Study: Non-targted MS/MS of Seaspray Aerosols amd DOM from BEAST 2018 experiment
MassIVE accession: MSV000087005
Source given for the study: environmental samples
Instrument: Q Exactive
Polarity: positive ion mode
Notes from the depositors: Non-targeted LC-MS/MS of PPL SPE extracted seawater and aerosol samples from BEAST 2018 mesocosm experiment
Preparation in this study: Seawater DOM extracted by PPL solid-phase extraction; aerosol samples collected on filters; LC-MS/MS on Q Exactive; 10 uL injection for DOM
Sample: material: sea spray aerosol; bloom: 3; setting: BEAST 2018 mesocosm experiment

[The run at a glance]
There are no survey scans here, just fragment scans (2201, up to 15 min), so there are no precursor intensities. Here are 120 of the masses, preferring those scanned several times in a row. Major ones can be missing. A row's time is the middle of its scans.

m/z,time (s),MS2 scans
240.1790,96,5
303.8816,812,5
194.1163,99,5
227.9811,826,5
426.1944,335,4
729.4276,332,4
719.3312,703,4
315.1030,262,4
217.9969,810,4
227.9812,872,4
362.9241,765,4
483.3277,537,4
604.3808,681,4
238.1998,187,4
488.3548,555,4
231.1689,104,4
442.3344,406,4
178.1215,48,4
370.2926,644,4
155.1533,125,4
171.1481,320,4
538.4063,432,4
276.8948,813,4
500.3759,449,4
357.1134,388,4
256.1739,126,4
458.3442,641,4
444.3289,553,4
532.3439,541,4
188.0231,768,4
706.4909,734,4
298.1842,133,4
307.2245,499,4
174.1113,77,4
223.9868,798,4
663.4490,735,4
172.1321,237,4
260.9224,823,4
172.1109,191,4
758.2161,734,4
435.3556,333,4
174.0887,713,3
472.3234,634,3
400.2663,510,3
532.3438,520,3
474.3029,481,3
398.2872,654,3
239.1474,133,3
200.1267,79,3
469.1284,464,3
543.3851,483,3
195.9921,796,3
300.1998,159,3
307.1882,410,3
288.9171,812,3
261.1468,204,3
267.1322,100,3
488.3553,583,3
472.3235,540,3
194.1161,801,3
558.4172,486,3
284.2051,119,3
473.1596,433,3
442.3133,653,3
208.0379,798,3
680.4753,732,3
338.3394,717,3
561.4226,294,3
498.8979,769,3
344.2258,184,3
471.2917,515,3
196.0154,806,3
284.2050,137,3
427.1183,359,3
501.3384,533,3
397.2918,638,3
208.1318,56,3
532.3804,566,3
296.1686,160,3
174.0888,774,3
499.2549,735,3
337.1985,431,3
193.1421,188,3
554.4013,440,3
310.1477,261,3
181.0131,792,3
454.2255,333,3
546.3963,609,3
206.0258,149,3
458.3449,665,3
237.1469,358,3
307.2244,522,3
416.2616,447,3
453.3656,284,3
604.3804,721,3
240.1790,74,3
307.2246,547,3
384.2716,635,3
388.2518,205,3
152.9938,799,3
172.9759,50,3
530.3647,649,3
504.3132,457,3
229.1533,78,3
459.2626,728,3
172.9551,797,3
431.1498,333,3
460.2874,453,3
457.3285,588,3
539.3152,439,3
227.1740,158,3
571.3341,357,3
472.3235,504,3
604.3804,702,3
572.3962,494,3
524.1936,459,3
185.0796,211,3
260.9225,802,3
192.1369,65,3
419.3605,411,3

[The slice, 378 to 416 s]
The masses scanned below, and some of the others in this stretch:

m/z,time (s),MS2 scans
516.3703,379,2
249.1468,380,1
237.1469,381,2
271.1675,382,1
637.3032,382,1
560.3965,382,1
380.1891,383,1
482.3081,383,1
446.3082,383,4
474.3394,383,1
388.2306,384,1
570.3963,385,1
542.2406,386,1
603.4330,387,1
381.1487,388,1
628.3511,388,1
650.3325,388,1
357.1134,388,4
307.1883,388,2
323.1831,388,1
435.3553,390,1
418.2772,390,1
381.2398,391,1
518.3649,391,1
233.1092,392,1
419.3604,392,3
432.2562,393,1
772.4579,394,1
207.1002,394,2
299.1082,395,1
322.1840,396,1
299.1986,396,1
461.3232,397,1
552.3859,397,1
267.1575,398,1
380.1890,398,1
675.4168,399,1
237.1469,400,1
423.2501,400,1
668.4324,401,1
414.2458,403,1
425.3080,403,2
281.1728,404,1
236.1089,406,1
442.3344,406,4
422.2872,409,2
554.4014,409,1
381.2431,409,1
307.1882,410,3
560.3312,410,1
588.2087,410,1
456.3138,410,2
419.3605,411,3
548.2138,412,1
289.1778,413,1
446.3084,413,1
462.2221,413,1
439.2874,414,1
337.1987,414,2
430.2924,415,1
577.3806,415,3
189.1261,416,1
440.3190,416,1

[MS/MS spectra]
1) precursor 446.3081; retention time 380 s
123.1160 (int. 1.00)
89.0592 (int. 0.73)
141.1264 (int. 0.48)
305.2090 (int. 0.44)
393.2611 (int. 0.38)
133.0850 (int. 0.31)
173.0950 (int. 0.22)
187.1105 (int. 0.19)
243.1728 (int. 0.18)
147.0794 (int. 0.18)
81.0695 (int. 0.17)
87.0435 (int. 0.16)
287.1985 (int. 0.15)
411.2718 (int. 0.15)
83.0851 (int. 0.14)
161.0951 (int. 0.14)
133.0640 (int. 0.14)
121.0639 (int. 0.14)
C23H44NO7+; most likely C23H40O7 as [M+NH4]+. No structure assigned.
Fragment ions: 81.0695: C6H9+; 83.0851: C6H11+; 87.0435: C4H7O2+; 89.0592: C4H9O2+; 121.0639: C8H9O+; 123.1160: C9H15+; 133.0640: C9H9O+; 133.0850: C6H13O3+; 141.1264: C9H17O+; 147.0794: C10H11O+; 161.0951: C11H13O+; 173.0950: C12H13O+; 187.1105: C13H15O+; 243.1728: C17H23O+; 393.2611: C23H37O5+ (loss of 2 H2O + NH3); 411.2718: C23H39O6+ (loss of H2O + NH3)

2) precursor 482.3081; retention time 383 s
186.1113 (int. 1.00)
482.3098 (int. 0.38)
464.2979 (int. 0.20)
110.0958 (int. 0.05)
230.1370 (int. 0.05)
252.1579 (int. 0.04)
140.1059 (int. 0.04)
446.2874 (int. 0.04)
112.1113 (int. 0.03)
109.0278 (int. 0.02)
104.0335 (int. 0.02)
Composition C26H44NO7+; not identified further.
Fragment ions: 110.0958: C7H12N+; 186.1113: C9H16NO3+; 230.1370: C11H20NO4+; 252.1579: C14H22NO3+; 464.2979: C26H42NO6+ (loss of H2O); 482.3098: precursor

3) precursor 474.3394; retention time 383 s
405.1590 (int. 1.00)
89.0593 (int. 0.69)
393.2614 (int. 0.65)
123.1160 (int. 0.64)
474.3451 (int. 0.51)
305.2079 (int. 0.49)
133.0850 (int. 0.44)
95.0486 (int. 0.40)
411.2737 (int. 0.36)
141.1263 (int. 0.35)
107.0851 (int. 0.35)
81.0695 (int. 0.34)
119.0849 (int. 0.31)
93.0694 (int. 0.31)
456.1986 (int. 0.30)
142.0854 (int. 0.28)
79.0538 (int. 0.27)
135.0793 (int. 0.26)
Fragments with one fitting formula: 142.0854 C7H12NO2+, 141.1263 C9H17O+, 135.0793 C9H11O+, 133.0850 C6H13O3+, 123.1160 C9H15+, 119.0849 C9H11+, 107.0851 C8H11+, 95.0486 C6H7O+, 93.0694 C7H9+, 89.0593 C4H9O2+, 81.0695 C6H9+, 79.0538 C6H7+.

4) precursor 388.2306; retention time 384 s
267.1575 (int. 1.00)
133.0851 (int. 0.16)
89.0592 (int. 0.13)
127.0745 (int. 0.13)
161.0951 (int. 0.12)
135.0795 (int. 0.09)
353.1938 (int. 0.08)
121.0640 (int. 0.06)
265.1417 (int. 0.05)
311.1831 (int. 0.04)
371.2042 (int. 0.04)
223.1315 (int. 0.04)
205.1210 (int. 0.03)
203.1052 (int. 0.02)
C19H34NO7+; most likely C19H30O7 as [M+NH4]+. No structure assigned.
Fragment ions: 89.0592: C4H9O2+; 121.0640: C8H9O+; 127.0745: C7H11O2+; 133.0851: C6H13O3+; 135.0795: C9H11O+; 161.0951: C11H13O+; 223.1315: C13H19O3+; 267.1575: C15H23O4+; 311.1831: C17H27O5+ (loss of C2H7NO2); 353.1938: C19H29O6+ (loss of H2O + NH3); 371.2042: C19H31O7+ (loss of NH3)

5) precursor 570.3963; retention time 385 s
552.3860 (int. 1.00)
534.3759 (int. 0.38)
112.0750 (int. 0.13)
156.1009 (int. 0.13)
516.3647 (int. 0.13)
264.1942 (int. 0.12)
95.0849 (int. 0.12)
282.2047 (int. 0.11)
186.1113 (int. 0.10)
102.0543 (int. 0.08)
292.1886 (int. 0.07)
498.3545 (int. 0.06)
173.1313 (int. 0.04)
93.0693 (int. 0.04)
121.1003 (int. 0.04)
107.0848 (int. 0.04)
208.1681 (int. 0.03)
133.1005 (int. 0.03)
C31H56NO8+; most likely C31H55NO8 as [M+H]+. No structure assigned.
Fragment ions: 95.0849: C7H11+; 102.0543: C4H8NO2+; 112.0750: C6H10NO+; 156.1009: C8H14NO2+; 173.1313: C13H17+; 186.1113: C9H16NO3+; 264.1942: C16H26NO2+; 282.2047: C16H28NO3+; 292.1886: C17H26NO3+; 498.3545: C31H48NO4+; 516.3647: C31H50NO5+ (loss of 3 H2O); 534.3759: C31H52NO6+ (loss of 2 H2O); 552.3860: C31H54NO7+ (loss of H2O)

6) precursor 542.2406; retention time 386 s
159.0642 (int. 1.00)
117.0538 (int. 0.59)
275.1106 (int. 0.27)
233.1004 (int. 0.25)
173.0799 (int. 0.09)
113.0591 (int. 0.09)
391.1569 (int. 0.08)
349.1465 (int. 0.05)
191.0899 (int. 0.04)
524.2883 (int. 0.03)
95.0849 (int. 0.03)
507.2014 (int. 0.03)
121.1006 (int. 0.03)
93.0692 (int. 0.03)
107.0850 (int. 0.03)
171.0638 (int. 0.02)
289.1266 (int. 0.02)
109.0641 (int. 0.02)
C22H40NO14+; most likely C22H36O14 as [M+NH4]+. No structure assigned. Likely class: Glycerolipids.
Fragment ions: 113.0591: C6H9O2+; 117.0538: C5H9O3+; 159.0642: C7H11O4+; 173.0799: C8H13O4+; 191.0899: C8H15O5+; 233.1004: C10H17O6+; 275.1106: C12H19O7+; 349.1465: C15H25O9+; 391.1569: C17H27O10+

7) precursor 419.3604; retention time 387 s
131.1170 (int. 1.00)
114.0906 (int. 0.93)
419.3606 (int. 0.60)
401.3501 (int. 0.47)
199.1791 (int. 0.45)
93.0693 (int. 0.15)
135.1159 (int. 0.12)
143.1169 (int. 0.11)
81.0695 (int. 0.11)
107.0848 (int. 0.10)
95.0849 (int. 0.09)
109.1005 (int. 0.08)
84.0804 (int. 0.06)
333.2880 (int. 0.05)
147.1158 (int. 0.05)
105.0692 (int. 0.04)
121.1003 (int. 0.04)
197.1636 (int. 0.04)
C26H47N2O2+; most likely C26H46N2O2 as [M+H]+. No structure assigned.
Fragment ions: 81.0695: C6H9+; 84.0804: C5H10N+; 93.0693: C7H9+; 95.0849: C7H11+; 105.0692: C8H9+; 107.0848: C8H11+; 109.1005: C8H13+; 114.0906: C6H12NO+; 121.1003: C9H13+; 131.1170: C6H15N2O+; 135.1159: C10H15+; 143.1169: C7H15N2O+; 147.1158: C11H15+; 199.1791: C11H23N2O+; 333.2880: C21H37N2O+ (loss of C5H10O); 401.3501: C26H45N2O+ (loss of H2O); 419.3606: precursor

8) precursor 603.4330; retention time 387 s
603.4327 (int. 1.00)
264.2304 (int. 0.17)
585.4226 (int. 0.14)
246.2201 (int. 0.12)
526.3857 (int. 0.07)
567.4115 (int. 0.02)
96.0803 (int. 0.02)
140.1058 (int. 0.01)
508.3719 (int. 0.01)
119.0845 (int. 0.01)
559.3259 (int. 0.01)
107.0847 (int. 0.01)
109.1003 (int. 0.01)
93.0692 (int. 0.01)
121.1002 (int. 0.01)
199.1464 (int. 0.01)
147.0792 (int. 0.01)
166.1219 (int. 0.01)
Composition C35H59N2O6+; not identified further.
Fragment ions: 93.0692: C7H9+; 96.0803: C6H10N+; 107.0847: C8H11+; 109.1003: C8H13+; 119.0845: C9H11+; 121.1002: C9H13+; 140.1058: C8H14NO+; 147.0792: C10H11O+; 166.1219: C10H16NO+; 199.1464: C15H19+; 246.2201: C17H28N+; 264.2304: C17H30NO+; 526.3857: C33H52NO4+ (loss of C2H7NO2); 567.4115: C35H55N2O4+ (loss of 2 H2O); 585.4226: C35H57N2O5+ (loss of H2O); 603.4327: precursor

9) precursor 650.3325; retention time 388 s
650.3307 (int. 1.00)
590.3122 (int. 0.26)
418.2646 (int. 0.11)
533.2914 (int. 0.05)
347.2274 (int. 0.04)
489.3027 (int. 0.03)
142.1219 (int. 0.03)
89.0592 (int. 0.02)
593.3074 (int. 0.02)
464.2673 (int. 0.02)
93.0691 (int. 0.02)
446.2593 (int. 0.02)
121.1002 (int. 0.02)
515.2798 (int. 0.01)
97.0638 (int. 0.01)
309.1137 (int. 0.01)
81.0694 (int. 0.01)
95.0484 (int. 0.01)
Neutral losses: C2H4O2 to 590.3122. Fragments with one fitting formula: 142.1219 C8H16NO+, 121.1002 C9H13+, 97.0638 C6H9O+, 93.0691 C7H9+, 89.0592 C4H9O2+.

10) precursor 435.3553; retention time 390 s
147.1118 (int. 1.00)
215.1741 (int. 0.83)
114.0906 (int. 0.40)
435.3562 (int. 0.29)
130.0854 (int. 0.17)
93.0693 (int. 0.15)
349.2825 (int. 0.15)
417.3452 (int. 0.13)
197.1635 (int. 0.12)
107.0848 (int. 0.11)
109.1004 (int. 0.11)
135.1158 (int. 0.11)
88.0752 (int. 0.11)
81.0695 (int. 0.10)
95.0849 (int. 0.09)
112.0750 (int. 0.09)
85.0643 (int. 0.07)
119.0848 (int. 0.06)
C26H47N2O3+; most likely C26H46N2O3 as [M+H]+. No structure assigned. Likely class: Prenol lipids.
Fragment ions: 81.0695: C6H9+; 85.0643: C5H9O+; 88.0752: C4H10NO+; 93.0693: C7H9+; 95.0849: C7H11+; 107.0848: C8H11+; 109.1004: C8H13+; 112.0750: C6H10NO+; 114.0906: C6H12NO+; 119.0848: C9H11+; 130.0854: C6H12NO2+; 135.1158: C10H15+; 147.1118: C6H15N2O2+; 197.1635: C11H21N2O+; 215.1741: C11H23N2O2+; 349.2825: C21H37N2O2+ (loss of C5H10O); 417.3452: C26H45N2O2+ (loss of H2O); 435.3562: precursor

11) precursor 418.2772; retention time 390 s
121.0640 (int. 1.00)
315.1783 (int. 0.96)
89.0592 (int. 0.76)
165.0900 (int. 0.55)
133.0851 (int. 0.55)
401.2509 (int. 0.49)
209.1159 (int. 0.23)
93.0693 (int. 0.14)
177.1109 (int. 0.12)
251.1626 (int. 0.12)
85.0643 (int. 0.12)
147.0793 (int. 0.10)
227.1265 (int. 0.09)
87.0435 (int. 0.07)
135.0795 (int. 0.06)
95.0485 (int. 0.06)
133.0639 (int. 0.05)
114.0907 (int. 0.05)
Tentative composition C21H40NO7+.
Fragment ions: 85.0643: C5H9O+; 87.0435: C4H7O2+; 89.0592: C4H9O2+; 93.0693: C7H9+; 95.0485: C6H7O+; 114.0907: C6H12NO+; 121.0640: C8H9O+; 133.0639: C9H9O+; 133.0851: C6H13O3+; 135.0795: C9H11O+; 147.0793: C10H11O+; 165.0900: C10H13O2+; 177.1109: C8H17O4+; 209.1159: C12H17O3+; 227.1265: C12H19O4+; 315.1783: C16H27O6+; 401.2509: C21H37O7+ (loss of NH3)

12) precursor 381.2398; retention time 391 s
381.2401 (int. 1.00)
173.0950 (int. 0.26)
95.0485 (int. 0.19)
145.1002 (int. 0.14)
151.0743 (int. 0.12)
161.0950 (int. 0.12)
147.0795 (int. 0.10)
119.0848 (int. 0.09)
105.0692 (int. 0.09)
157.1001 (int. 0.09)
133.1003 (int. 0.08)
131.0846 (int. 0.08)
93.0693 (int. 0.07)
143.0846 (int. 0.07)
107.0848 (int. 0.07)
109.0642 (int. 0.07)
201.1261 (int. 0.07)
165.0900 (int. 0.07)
Level 3: related to the [M+H]+ ion of Gestodene, C#CC1(O)C=CC2C3CCC4=CC(=O)CCC4C3CCC21CC, with +C4H6O (+70.0419 Da). (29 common, 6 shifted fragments) So [M+H]+ of C25H32O3. The link is tentative.
Fragment ions: 93.0693: C7H9+; 105.0692: C8H9+; 107.0848: C8H11+; 109.0642: C7H9O+; 119.0848: C9H11+; 131.0846: C10H11+; 133.1003: C10H13+; 143.0846: C11H11+; 145.1002: C11H13+; 147.0795: C10H11O+; 151.0743: C9H11O2+; 157.1001: C12H13+; 161.0950: C11H13O+; 173.0950: C12H13O+; 201.1261: C14H17O+; 381.2401: precursor

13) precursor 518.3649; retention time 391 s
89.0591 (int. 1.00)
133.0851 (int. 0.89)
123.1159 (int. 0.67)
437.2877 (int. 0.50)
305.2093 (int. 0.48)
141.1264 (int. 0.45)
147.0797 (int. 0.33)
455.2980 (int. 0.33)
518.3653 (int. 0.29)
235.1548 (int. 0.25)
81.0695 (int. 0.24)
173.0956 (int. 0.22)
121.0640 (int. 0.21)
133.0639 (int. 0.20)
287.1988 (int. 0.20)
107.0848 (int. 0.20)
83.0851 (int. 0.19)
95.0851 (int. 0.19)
Composition C27H52NO8+; not identified further.
Fragment ions: 81.0695: C6H9+; 83.0851: C6H11+; 95.0851: C7H11+; 107.0848: C8H11+; 121.0640: C8H9O+; 123.1159: C9H15+; 133.0639: C9H9O+; 141.1264: C9H17O+; 147.0797: C10H11O+; 173.0956: C12H13O+; 235.1548: C14H21NO2+•; 437.2877: C25H41O6+; 455.2980: C25H43O7+; 518.3653: precursor

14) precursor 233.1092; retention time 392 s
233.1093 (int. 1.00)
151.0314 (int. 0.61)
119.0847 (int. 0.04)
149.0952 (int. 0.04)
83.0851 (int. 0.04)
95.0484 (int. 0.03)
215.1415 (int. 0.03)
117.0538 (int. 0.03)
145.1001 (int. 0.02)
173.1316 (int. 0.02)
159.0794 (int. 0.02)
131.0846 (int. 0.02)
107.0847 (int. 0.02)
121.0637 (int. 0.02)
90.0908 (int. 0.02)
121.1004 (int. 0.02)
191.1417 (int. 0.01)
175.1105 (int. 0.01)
Tentatively N-Cyclohexyl-1,3-benzothiazol-2-amine, c1ccc2sc(NC3CCCCC3)nc2c1 or a related isomer (C13H16N2S, [M+H]+).
Fragment ions: 83.0851: C6H11+; 119.0847: C9H11+; 151.0314: C7H7N2S+ (loss of C6H10); 233.1093: precursor
Chance of each structure for C13H16N2S [M+H]+: 0.33 N-Cyclohexyl-1,3-benzothiazol-2-amine, c1ccc2sc(NC3CCCCC3)nc2c1; 0.03 3-cyclohexyl-1H-benzimidazole-2-thione, S=c1[nH]c2ccccc2n1C1CCCCC1; 0.64 none of these

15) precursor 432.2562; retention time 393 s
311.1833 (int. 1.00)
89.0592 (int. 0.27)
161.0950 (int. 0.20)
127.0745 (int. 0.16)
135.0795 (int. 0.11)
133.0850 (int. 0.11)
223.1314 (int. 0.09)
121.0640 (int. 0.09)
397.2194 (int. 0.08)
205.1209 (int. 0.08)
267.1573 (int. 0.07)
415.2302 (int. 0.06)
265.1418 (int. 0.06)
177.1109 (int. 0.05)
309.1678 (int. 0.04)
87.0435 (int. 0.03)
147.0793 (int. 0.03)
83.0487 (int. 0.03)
C21H38NO8+; most likely C21H34O8 as [M+NH4]+. No structure assigned.
Fragment ions: 89.0592: C4H9O2+; 121.0640: C8H9O+; 127.0745: C7H11O2+; 133.0850: C6H13O3+; 135.0795: C9H11O+; 161.0950: C11H13O+; 177.1109: C8H17O4+; 205.1209: C13H17O2+; 223.1314: C13H19O3+; 267.1573: C15H23O4+; 311.1833: C17H27O5+; 397.2194: C21H33O7+ (loss of H2O + NH3); 415.2302: C21H35O8+ (loss of NH3)

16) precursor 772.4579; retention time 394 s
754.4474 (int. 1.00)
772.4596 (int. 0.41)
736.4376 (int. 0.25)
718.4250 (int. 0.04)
C43H66NO11+; most likely C43H65NO11 as [M+H]+. No structure assigned.
Fragment ions: 718.4250: C43H60NO8+ (loss of 3 H2O); 736.4376: C43H62NO9+ (loss of 2 H2O); 754.4474: C43H64NO10+ (loss of H2O); 772.4596: precursor
Chance of each structure for C43H65NO11 [M+H]+: 0.12 C=C1CCCC2=NCC(C)C(C)CC23CCC(C(O)CCC(=O)O)=CC3C2OC3(CC4CCCC5(CCC6(OC(C1)CC(O)C6O)O5)O4)CC(C)C(O)C2O3 (in silico); 0.88 none of these

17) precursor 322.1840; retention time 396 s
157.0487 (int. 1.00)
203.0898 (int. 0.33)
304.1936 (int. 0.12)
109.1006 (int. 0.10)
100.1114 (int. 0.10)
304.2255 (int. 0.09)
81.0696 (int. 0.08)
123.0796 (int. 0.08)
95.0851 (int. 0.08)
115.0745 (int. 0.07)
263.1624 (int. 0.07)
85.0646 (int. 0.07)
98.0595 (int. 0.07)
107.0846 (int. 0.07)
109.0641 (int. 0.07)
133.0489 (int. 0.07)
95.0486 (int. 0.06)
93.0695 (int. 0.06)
Tentative composition C14H28NO7+.
Fragment ions: 81.0696: C6H9+; 85.0646: C5H9O+; 93.0695: C7H9+; 95.0486: C6H7O+; 95.0851: C7H11+; 98.0595: C5H8NO+; 100.1114: C6H14N+; 107.0846: C8H11+; 109.0641: C7H9O+; 109.1006: C8H13+; 115.0745: C6H11O2+; 123.0796: C8H11O+; 133.0489: C5H9O4+; 157.0487: C7H9O4+; 203.0898: C9H15O5+

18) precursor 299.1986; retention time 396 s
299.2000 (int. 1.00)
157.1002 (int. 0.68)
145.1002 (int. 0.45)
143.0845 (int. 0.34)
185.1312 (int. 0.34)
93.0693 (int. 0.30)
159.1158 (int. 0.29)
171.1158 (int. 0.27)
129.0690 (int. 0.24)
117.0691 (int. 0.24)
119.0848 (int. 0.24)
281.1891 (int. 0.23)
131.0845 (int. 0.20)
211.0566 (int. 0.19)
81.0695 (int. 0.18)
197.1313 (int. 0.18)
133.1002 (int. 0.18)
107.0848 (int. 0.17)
Composition C20H27O2+; not identified further.
Fragment ions: 81.0695: C6H9+; 93.0693: C7H9+; 107.0848: C8H11+; 117.0691: C9H9+; 119.0848: C9H11+; 129.0690: C10H9+; 131.0845: C10H11+; 133.1002: C10H13+; 143.0845: C11H11+; 145.1002: C11H13+; 157.1002: C12H13+; 159.1158: C12H15+; 171.1158: C13H15+; 185.1312: C14H17+; 197.1313: C15H17+; 281.1891: C20H25O+ (loss of H2O); 299.2000: precursor

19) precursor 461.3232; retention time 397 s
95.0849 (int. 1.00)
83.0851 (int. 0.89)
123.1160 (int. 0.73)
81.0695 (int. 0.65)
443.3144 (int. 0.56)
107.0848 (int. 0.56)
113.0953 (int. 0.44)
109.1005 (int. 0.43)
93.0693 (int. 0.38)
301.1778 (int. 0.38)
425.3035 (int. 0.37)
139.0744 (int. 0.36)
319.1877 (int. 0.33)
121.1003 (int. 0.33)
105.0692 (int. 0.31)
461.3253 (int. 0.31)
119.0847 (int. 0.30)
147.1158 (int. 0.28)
Composition C28H45O5+; not identified further.
Fragment ions: 81.0695: C6H9+; 83.0851: C6H11+; 93.0693: C7H9+; 95.0849: C7H11+; 105.0692: C8H9+; 107.0848: C8H11+; 109.1005: C8H13+; 113.0953: C7H13O+; 119.0847: C9H11+; 121.1003: C9H13+; 123.1160: C9H15+; 139.0744: C8H11O2+; 147.1158: C11H15+; 301.1778: C19H25O3+; 319.1877: C19H27O4+; 425.3035: C28H41O3+ (loss of 2 H2O); 443.3144: C28H43O4+ (loss of H2O); 461.3253: precursor

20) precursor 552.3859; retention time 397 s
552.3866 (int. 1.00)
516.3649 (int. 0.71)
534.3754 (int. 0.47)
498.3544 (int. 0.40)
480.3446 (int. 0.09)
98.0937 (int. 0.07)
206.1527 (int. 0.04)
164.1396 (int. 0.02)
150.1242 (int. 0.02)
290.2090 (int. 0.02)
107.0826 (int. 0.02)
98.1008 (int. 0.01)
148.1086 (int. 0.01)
Composition C31H54NO7+; not identified further.
Fragment ions: 206.1527: C13H20NO+; 480.3446: C31H46NO3+; 498.3544: C31H48NO4+ (loss of 3 H2O); 516.3649: C31H50NO5+ (loss of 2 H2O); 534.3754: C31H52NO6+ (loss of H2O); 552.3866: precursor

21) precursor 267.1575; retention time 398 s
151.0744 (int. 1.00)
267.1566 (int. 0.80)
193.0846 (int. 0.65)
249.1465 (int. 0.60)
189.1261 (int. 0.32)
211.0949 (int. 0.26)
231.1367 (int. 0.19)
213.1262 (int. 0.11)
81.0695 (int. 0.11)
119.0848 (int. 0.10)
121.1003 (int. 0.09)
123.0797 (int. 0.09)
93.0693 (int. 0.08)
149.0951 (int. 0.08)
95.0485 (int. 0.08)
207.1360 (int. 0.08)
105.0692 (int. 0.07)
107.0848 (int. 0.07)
Composition C15H23O4+; not identified further.
Fragment ions: 81.0695: C6H9+; 93.0693: C7H9+; 95.0485: C6H7O+; 105.0692: C8H9+; 107.0848: C8H11+; 119.0848: C9H11+; 121.1003: C9H13+; 123.0797: C8H11O+; 149.0951: C10H13O+; 151.0744: C9H11O2+; 189.1261: C13H17O+ (loss of C2H6O3); 193.0846: C11H13O3+ (loss of C4H10O); 207.1360: C13H19O2+ (loss of C2H4O2); 211.0949: C11H15O4+ (loss of C4H8); 213.1262: C15H17O+ (loss of 3 H2O); 231.1367: C15H19O2+ (loss of 2 H2O); 249.1465: C15H21O3+ (loss of H2O); 267.1566: precursor

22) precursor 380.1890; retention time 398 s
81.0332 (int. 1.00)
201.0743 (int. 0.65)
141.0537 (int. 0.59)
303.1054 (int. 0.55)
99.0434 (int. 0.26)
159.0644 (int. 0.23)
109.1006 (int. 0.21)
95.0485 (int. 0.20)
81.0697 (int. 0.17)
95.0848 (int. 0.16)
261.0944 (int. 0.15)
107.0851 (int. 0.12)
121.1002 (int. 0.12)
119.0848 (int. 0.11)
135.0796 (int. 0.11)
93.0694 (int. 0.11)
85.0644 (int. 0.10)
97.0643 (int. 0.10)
C16H30NO9+; most likely C16H26O9 as [M+NH4]+. No structure assigned. Likely class: Carboxylic acids and derivatives.
Fragment ions: 81.0332: C5H5O+; 81.0697: C6H9+; 85.0644: C5H9O+; 93.0694: C7H9+; 95.0485: C6H7O+; 95.0848: C7H11+; 97.0643: C6H9O+; 99.0434: C5H7O2+; 107.0851: C8H11+; 109.1006: C8H13+; 119.0848: C9H11+; 121.1002: C9H13+; 135.0796: C9H11O+; 141.0537: C7H9O3+; 159.0644: C7H11O4+; 201.0743: C9H13O5+; 261.0944: C11H17O7+; 303.1054: C13H19O8+

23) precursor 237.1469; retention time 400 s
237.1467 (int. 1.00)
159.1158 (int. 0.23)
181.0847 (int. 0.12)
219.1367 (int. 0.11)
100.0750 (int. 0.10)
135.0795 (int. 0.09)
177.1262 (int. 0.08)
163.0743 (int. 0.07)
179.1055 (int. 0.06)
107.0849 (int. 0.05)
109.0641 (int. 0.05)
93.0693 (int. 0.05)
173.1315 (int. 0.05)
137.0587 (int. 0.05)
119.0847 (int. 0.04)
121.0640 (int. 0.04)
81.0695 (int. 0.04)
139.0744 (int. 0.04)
C14H21O3+; most likely C14H20O3 as [M+H]+. No structure assigned.
Fragment ions: 81.0695: C6H9+; 93.0693: C7H9+; 107.0849: C8H11+; 109.0641: C7H9O+; 119.0847: C9H11+; 121.0640: C8H9O+; 135.0795: C9H11O+; 137.0587: C8H9O2+; 139.0744: C8H11O2+ (loss of C6H10O); 159.1158: C12H15+ (loss of C2H6O3); 163.0743: C10H11O2+ (loss of C4H10O); 173.1315: C13H17+ (loss of CH2O2 + H2O); 177.1262: C12H17O+ (loss of C2H4O2); 179.1055: C11H15O2+ (loss of C3H6O); 181.0847: C10H13O3+ (loss of C4H8); 219.1367: C14H19O2+ (loss of H2O); 237.1467: precursor

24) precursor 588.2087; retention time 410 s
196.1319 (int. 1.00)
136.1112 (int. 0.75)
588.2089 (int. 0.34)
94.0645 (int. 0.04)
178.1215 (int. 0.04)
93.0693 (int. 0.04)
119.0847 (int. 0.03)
Candidate ion formulas, none certain: C22H38NO17+, score 0.90. Under C22H38NO17+: assigned product ions: 196.1319 C11H18NO2+, 178.1215 C11H16NO+, 136.1112 C9H14N+, 94.0645 C6H8N+.

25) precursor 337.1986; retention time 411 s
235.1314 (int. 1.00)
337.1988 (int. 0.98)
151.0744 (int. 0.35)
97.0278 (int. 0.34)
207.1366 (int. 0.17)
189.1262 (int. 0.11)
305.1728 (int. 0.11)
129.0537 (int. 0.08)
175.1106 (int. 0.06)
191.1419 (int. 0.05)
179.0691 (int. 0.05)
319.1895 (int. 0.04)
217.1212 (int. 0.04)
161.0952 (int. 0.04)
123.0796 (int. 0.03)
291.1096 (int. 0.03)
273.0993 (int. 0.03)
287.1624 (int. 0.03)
C19H29O5+; most likely C19H28O5 as [M+H]+. No structure assigned.
Fragment ions: 97.0278: C5H5O2+; 129.0537: C6H9O3+; 151.0744: C9H11O2+; 175.1106: C12H15O+; 179.0691: C10H11O3+; 189.1262: C13H17O+; 191.1419: C13H19O+; 207.1366: C13H19O2+; 217.1212: C14H17O2+; 235.1314: C14H19O3+; 305.1728: C18H25O4+ (loss of CH4O); 319.1895: C19H27O4+ (loss of H2O); 337.1988: precursor

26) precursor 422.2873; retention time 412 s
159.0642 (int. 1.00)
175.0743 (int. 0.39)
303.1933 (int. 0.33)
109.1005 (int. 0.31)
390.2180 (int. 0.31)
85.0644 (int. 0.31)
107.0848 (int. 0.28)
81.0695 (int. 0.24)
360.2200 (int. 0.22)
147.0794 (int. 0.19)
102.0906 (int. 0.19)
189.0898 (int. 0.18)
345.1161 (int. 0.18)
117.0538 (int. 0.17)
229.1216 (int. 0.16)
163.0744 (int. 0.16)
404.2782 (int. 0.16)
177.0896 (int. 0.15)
Composition C24H40NO5+; not identified further.
Fragment ions: 81.0695: C6H9+; 85.0644: C5H9O+; 102.0906: C5H12NO+; 107.0848: C8H11+; 109.1005: C8H13+; 117.0538: C5H9O3+; 147.0794: C10H11O+; 159.0642: C7H11O4+; 163.0744: C10H11O2+; 175.0743: C11H11O2+; 177.0896: C11H13O2+; 189.0898: C12H13O2+; 229.1216: C15H17O2+; 303.1933: C19H27O3+; 404.2782: C24H38NO4+ (loss of H2O)

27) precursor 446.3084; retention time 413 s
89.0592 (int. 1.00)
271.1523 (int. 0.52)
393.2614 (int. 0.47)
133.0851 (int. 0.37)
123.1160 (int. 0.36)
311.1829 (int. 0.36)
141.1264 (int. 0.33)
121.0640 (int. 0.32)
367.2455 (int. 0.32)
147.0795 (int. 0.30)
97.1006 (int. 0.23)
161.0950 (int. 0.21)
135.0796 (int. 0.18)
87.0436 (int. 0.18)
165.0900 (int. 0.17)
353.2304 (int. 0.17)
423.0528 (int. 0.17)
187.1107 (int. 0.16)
C23H44NO7+; most likely C23H40O7 as [M+NH4]+. No structure assigned. Likely class: Benzene and substituted derivatives.
Fragment ions: 87.0436: C4H7O2+; 89.0592: C4H9O2+; 97.1006: C7H13+; 121.0640: C8H9O+; 123.1160: C9H15+; 133.0851: C6H13O3+; 135.0796: C9H11O+; 141.1264: C9H17O+; 147.0795: C10H11O+; 161.0950: C11H13O+; 165.0900: C10H13O2+; 187.1107: C13H15O+; 271.1523: C14H23O5+; 353.2304: C20H33O5+; 367.2455: C21H35O5+; 393.2614: C23H37O5+ (loss of 2 H2O + NH3)

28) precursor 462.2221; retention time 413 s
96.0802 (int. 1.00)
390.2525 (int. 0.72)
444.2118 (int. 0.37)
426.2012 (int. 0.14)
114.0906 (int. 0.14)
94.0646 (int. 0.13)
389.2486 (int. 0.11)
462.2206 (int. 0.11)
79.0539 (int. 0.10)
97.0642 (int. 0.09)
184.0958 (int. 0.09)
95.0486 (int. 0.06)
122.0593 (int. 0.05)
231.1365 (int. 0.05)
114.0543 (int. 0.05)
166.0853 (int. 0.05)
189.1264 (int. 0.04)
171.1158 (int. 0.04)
Neutral losses: H2O to 444.2118, 2 H2O to 426.2012. Fragments with one fitting formula: 122.0593 C7H8NO+, 114.0906 C6H12NO+, 97.0642 C6H9O+, 96.0802 C6H10N+, 95.0486 C6H7O+, 94.0646 C6H8N+, 79.0539 C6H7+.

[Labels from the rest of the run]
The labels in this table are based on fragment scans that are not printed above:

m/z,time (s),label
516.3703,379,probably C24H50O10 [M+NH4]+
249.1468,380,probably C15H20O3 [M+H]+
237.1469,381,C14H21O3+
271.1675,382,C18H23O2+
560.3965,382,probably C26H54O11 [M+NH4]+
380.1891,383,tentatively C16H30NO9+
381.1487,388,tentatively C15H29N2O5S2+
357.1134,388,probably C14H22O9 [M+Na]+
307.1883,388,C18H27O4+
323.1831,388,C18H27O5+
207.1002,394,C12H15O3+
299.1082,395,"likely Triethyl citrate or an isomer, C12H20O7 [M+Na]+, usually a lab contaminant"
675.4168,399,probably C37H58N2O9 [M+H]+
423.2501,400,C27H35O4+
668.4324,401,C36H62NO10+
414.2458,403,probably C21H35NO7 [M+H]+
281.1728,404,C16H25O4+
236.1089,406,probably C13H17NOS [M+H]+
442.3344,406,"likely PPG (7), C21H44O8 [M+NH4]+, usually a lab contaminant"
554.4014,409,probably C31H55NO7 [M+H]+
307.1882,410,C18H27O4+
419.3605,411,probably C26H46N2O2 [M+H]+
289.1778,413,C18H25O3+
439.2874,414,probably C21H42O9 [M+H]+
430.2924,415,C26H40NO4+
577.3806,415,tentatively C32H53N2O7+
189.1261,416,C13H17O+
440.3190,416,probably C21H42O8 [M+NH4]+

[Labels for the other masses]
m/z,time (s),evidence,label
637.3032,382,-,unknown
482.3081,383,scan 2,C26H44NO7+
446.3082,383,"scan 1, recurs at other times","probably C23H40O7 [M+NH4]+ (perhaps background, or a peak's tail)"
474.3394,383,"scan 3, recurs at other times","unknown (perhaps background, or a peak's tail)"
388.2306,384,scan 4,probably C19H30O7 [M+NH4]+
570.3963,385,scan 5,probably C31H55NO8 [M+H]+
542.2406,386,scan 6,probably C22H36O14 [M+NH4]+
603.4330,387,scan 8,C35H59N2O6+
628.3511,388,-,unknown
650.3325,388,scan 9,unknown
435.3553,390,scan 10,probably C26H46N2O3 [M+H]+
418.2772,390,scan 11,tentatively C21H40NO7+
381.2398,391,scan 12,probably C25H32O3 [M+H]+
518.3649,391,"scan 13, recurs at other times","C27H52NO8+ (perhaps background, or a peak's tail)"
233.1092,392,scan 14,"tentatively N-Cyclohexyl-1,3-benzothiazol-2-amine or an isomer, C13H16N2S [M+H]+, usually a lab contaminant"
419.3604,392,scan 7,probably C26H46N2O2 [M+H]+
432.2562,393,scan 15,probably C21H34O8 [M+NH4]+
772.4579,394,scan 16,probably C43H65NO11 [M+H]+
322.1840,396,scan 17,tentatively C14H28NO7+
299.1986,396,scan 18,C20H27O2+
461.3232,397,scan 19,C28H45O5+
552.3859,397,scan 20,C31H54NO7+
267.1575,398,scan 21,C15H23O4+
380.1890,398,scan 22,probably C16H26O9 [M+NH4]+
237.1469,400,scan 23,probably C14H20O3 [M+H]+
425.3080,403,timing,"probably [M+H]+ of the molecule that gives 442.3344 (likely PPG (7)), usually a lab contaminant"
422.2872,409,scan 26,C24H40NO5+
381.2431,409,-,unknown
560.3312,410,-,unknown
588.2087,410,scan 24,unknown
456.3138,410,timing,probably [M+NH4]+ of the molecule that gives 439.2874 (C21H42O9)
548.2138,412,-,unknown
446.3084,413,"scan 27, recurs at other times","probably C23H40O7 [M+NH4]+ (perhaps background, or a peak's tail)"
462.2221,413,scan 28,unknown
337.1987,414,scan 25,"probably C19H28O5 [M+H]+, in a PEG-type series, so probably a contaminant"

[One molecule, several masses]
- At 406 s, 2 masses probably come from one molecule, likely PPG (7) (C21H44O8), usually a lab contaminant: 442.3344 [M+NH4]+ and 425.3080 [M+H]+.
- At 414 s, 2 masses probably come from one molecule, C21H42O9: 439.2874 [M+H]+ and 456.3138 [M+NH4]+.